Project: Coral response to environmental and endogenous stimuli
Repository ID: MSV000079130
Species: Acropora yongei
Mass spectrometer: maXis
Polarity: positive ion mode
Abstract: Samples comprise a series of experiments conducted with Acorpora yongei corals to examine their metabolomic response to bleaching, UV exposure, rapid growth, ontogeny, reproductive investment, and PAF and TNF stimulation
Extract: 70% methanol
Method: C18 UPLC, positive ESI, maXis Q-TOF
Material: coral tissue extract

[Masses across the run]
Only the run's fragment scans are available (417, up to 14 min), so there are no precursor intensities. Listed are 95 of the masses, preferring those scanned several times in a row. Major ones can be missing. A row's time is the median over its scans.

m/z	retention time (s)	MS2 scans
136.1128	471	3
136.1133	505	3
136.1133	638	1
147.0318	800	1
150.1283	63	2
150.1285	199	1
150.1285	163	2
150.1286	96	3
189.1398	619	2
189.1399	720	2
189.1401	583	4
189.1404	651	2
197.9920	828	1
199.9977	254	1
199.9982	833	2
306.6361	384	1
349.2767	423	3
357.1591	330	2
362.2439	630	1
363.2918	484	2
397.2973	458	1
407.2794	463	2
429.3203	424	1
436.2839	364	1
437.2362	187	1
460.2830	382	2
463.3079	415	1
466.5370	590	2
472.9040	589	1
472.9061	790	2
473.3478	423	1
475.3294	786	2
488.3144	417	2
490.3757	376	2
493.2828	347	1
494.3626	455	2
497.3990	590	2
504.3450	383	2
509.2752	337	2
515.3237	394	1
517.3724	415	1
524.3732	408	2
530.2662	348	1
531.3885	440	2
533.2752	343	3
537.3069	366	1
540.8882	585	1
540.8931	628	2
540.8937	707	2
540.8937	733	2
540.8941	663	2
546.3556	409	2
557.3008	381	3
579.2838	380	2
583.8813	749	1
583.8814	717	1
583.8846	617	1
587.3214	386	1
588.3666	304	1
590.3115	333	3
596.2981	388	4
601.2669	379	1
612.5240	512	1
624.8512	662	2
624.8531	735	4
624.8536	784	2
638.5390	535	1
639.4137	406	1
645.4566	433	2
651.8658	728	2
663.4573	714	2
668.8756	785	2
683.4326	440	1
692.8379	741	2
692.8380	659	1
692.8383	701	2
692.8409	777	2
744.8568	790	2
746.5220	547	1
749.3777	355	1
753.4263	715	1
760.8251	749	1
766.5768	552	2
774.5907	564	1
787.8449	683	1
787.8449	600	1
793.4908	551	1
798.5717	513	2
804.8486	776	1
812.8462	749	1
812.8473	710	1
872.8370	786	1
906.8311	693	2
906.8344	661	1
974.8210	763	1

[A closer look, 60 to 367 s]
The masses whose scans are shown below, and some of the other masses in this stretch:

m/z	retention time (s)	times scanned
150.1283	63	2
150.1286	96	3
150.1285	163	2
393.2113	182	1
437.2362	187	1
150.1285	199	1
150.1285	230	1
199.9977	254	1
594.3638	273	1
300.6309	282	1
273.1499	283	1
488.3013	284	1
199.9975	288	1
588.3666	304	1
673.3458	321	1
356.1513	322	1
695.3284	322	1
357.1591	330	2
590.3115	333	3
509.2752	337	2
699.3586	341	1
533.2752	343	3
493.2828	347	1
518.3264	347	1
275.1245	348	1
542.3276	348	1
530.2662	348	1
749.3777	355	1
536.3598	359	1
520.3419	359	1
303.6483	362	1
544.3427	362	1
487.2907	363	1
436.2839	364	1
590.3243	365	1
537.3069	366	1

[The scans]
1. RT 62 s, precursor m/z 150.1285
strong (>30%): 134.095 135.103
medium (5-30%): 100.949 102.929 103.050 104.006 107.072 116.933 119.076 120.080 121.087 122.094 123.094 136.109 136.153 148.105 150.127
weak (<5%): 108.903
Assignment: The ion is C10H16N+. Class: Pyridines and derivatives. This scan alone may not settle the call.
Assigned peaks:
  150.127 C10H16N+ (precursor)
  134.095 C9H12N+ (CH4 lost)
  120.080 C8H10N+ (C2H6 lost)

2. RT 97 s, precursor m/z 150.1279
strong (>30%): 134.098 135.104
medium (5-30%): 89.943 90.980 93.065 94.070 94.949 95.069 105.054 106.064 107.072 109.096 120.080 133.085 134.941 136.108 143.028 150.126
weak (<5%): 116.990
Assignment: The ion is C10H16N+. Class: Pyridines and derivatives. This scan alone may not settle the call.
Assigned peaks:
  150.126 C10H16N+ (precursor)
  134.098 C9H12N+ (CH4 lost)
  120.080 C8H10N+ (C2H6 lost)
  106.064 C7H8N+ (C3H8 lost)

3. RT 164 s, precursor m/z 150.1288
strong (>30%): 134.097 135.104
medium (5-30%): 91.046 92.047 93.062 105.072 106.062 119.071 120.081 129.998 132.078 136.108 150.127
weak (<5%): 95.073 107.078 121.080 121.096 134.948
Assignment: The ion is C10H16N+. Class: Pyridines and derivatives. This scan alone may not settle the call.
Assigned peaks:
  150.127 C10H16N+ (precursor)
  134.097 C9H12N+ (CH4 lost)
  120.081 C8H10N+ (C2H6 lost)

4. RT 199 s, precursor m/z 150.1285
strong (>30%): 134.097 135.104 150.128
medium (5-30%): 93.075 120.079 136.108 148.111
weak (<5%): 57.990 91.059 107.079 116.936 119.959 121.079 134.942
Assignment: The ion is C10H16N+. Class: Pyridines and derivatives. This scan alone may not settle the call.
Assigned peaks:
  150.128 C10H16N+ (precursor)
  134.097 C9H12N+ (CH4 lost)
  120.079 C8H10N+ (C2H6 lost)

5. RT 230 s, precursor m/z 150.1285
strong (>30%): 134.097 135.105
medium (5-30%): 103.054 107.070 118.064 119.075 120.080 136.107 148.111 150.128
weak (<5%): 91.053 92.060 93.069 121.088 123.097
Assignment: Tentative composition C10H16N+. This scan alone may not settle the call.
Assigned peaks:
  150.128 C10H16N+ (precursor)
  134.097 C9H12N+ (CH4 lost)
  120.080 C8H10N+ (C2H6 lost)
  93.069 C7H9+ (C3H7N lost)
  91.053 C7H7+ (C3H9N lost)

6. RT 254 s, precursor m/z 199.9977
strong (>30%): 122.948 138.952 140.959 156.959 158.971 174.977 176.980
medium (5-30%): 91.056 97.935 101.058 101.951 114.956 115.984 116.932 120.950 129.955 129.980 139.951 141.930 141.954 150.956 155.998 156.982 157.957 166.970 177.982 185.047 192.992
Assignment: Likely inorganic or metal-containing ion. This scan alone may not settle the call.

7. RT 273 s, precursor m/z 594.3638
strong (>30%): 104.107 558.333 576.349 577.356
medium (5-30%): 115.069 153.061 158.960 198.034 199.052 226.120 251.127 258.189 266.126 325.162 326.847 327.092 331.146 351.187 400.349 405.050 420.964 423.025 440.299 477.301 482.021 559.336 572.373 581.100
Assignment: Tentative composition C32H52NO9+.
Assigned peaks:
  576.349 C32H50NO8+ (H2O lost)
  440.299 C24H42NO6+ (C8H10O3 lost)
  266.126 C10H20NO7+
  251.127 C14H19O4+
  104.107 C5H14NO+
Structure candidates for C32H51NO9 [M+H]+, most likely first:
  0.11 Protoveratridine, CCC(C)C(=O)OC1CCC2(C)C3CC(O)C4C5(O)C(O)C(O)C6C(CN7CC(C)CCC7C6(C)O)C5CC42OC13O
  0.07 CCC(C)C(=O)C12CC(O)C3C4(O)C(O)C(O)C5C(CN6CC(C)CCC6C5(C)O)C4CC34OC1(O)C(O)CCC42C
  0.82 not listed

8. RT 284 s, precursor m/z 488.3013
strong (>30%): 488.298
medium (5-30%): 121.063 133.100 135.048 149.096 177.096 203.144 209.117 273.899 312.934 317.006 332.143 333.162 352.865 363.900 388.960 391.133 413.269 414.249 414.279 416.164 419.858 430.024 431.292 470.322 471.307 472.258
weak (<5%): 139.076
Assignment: Tentative composition C26H43NNaO6+. This scan alone may not settle the call.

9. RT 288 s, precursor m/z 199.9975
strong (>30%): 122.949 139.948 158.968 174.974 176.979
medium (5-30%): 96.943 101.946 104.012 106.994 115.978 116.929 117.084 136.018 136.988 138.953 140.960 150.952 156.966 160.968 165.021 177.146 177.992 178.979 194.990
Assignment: Likely inorganic or metal-containing ion. This scan alone may not settle the call.

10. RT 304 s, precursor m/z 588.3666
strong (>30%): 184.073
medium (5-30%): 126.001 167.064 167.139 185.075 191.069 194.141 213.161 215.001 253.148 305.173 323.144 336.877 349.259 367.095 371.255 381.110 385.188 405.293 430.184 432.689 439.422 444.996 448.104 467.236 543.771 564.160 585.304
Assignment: Tentative composition C30H55NO8P+. This scan alone may not settle the call.

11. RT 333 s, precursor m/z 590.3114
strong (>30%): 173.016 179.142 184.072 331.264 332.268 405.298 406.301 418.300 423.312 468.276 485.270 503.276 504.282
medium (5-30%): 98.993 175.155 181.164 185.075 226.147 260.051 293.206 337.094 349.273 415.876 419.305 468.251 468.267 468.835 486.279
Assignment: Likely formula C28H48NO10P ([M+H]+, ion C28H49NO10P+). This scan alone may not settle the call.
Assigned peaks:
  503.276 C25H44O8P+ (C3H5NO2 lost)
  486.279 C21H45NO9P+ (C7H4O lost)
  468.267 C21H43NO8P+ (C7H6O2 lost)
  468.251 C24H39NO6P+ (C4H10O4 lost)
  423.312 C25H43O5+ (C3H6NO5P lost)
  405.298 C25H41O4+ (C3H8NO6P lost)
  349.273 C22H37O3+
  331.264 C22H35O2+
  184.072 C5H15NO4P+
  179.142 C12H19O+
Structure candidates for C28H48NO10P [M+H]+, most likely first:
  0.12 CCCCCc1oc(C=CCCCCCCCCC(=O)OCC(O)COP(=O)(O)OCC(N)C(=O)O)c(C)c1C (in silico)
  0.88 not listed

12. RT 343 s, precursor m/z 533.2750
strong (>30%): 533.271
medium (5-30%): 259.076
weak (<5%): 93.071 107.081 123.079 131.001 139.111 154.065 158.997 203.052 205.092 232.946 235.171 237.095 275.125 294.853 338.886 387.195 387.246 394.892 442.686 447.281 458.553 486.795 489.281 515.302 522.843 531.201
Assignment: Tentative composition C27H42NaO9+. This ion alone may not settle the call.

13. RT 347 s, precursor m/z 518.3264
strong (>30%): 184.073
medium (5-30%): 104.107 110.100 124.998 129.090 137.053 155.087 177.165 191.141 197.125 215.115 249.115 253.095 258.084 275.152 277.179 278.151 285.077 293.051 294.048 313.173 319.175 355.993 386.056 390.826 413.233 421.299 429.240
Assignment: Tentatively the lipid LPC 18:3 (C26H48NO7P, [M+H]+). This scan alone may not settle the call.
Assigned peaks:
  429.240 C22H38O6P+ (C4H11NO lost)
  277.179 C17H25O3+
  191.141 C13H19O+
  184.073 C5H15NO4P+
  177.165 C13H21+
  155.087 C12H11+
  129.090 C7H13O2+
  124.998 C2H6O4P+
  104.107 C5H14NO+

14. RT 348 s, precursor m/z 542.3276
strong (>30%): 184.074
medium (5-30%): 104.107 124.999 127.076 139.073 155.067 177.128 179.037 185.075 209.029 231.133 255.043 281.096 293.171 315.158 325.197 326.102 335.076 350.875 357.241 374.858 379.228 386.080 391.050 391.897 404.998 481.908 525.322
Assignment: Likely formula C28H48NO7P ([M+H]+, ion C28H49NO7P+). Class: Glycerophospholipids. This scan alone may not settle the call.
Assigned peaks:
  315.158 C12H28O7P+
  293.171 C17H25O4+
  177.128 C12H17O+
  139.073 C8H11O2+
  127.076 C7H11O2+
  124.999 C2H6O4P+
  104.107 C5H14NO+

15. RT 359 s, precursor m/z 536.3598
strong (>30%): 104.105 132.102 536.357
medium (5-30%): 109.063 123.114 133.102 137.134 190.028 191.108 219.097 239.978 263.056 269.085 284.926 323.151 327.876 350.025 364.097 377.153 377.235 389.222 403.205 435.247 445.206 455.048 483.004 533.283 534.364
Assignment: Tentative composition C30H50NO7+. This scan alone may not settle the call.

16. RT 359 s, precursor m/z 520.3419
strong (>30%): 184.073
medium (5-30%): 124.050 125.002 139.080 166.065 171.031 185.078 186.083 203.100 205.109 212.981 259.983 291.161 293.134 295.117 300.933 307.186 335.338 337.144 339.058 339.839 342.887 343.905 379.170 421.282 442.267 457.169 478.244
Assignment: Tentative composition C26H51NO7P+. Class: Glycerophospholipids.
Assigned peaks:
  442.267 C23H41NO5P+
  337.144 C14H26O7P+ (C12H25N lost)
  184.073 C5H15NO4P+
  166.065 C12H8N+

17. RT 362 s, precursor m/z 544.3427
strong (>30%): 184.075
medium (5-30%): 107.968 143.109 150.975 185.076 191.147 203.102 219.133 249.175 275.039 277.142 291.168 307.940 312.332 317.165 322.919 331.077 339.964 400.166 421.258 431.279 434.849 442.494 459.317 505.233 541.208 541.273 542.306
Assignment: The ion is C28H51NO7P+. This scan alone may not settle the call.

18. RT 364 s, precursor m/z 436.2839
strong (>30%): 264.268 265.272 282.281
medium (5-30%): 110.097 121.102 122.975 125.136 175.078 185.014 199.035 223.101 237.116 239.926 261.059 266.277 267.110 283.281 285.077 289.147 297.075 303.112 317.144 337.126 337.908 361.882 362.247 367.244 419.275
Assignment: Tentative composition C21H43NO6P+.

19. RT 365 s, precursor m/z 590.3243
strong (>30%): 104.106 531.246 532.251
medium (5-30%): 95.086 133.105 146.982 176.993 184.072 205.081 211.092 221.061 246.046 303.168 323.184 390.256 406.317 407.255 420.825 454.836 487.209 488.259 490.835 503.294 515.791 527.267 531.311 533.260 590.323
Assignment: Tentatively the lipid LPC 22:6 (C30H50NO7P, [M+Na]+).
Assigned peaks:
  590.323 C30H50NNaO7P+ (precursor)
  533.260 C27H43NaO7P+ (C3H7N lost)
  531.246 C27H41NaO7P+ (C3H9N lost)
  303.168 C13H29NaO4P+
  211.092 C9H16NaO4+
  146.982 C2H5NaO4P+
  104.106 C5H14NO+
  95.086 C7H11+

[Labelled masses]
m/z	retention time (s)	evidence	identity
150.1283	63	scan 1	probably C10H16N+
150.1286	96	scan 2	probably C10H16N+
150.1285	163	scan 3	probably C10H16N+
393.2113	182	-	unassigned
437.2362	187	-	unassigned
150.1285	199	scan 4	probably C10H16N+
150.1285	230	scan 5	tentatively C10H16N+
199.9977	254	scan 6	probably an inorganic or metal-containing ion
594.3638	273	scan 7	tentatively C32H52NO9+
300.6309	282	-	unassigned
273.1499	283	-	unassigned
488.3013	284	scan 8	tentatively C26H43NNaO6+
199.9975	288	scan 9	probably an inorganic or metal-containing ion
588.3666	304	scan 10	tentatively C30H55NO8P+
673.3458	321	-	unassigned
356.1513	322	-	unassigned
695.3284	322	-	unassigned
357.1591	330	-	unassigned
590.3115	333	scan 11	probably C28H48NO10P [M+H]+
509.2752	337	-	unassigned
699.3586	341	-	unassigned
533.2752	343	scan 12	tentatively C27H42NaO9+
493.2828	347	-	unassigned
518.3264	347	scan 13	tentatively LPC 18:3, C26H48NO7P [M+H]+
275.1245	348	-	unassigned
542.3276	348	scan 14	probably C28H48NO7P [M+H]+
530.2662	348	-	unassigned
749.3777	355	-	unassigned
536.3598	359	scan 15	tentatively C30H50NO7+
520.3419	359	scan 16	tentatively C26H51NO7P+
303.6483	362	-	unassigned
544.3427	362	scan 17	probably C28H51NO7P+
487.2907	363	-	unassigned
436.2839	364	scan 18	tentatively C21H43NO6P+
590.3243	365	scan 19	tentatively LPC 22:6, C30H50NO7P [M+Na]+
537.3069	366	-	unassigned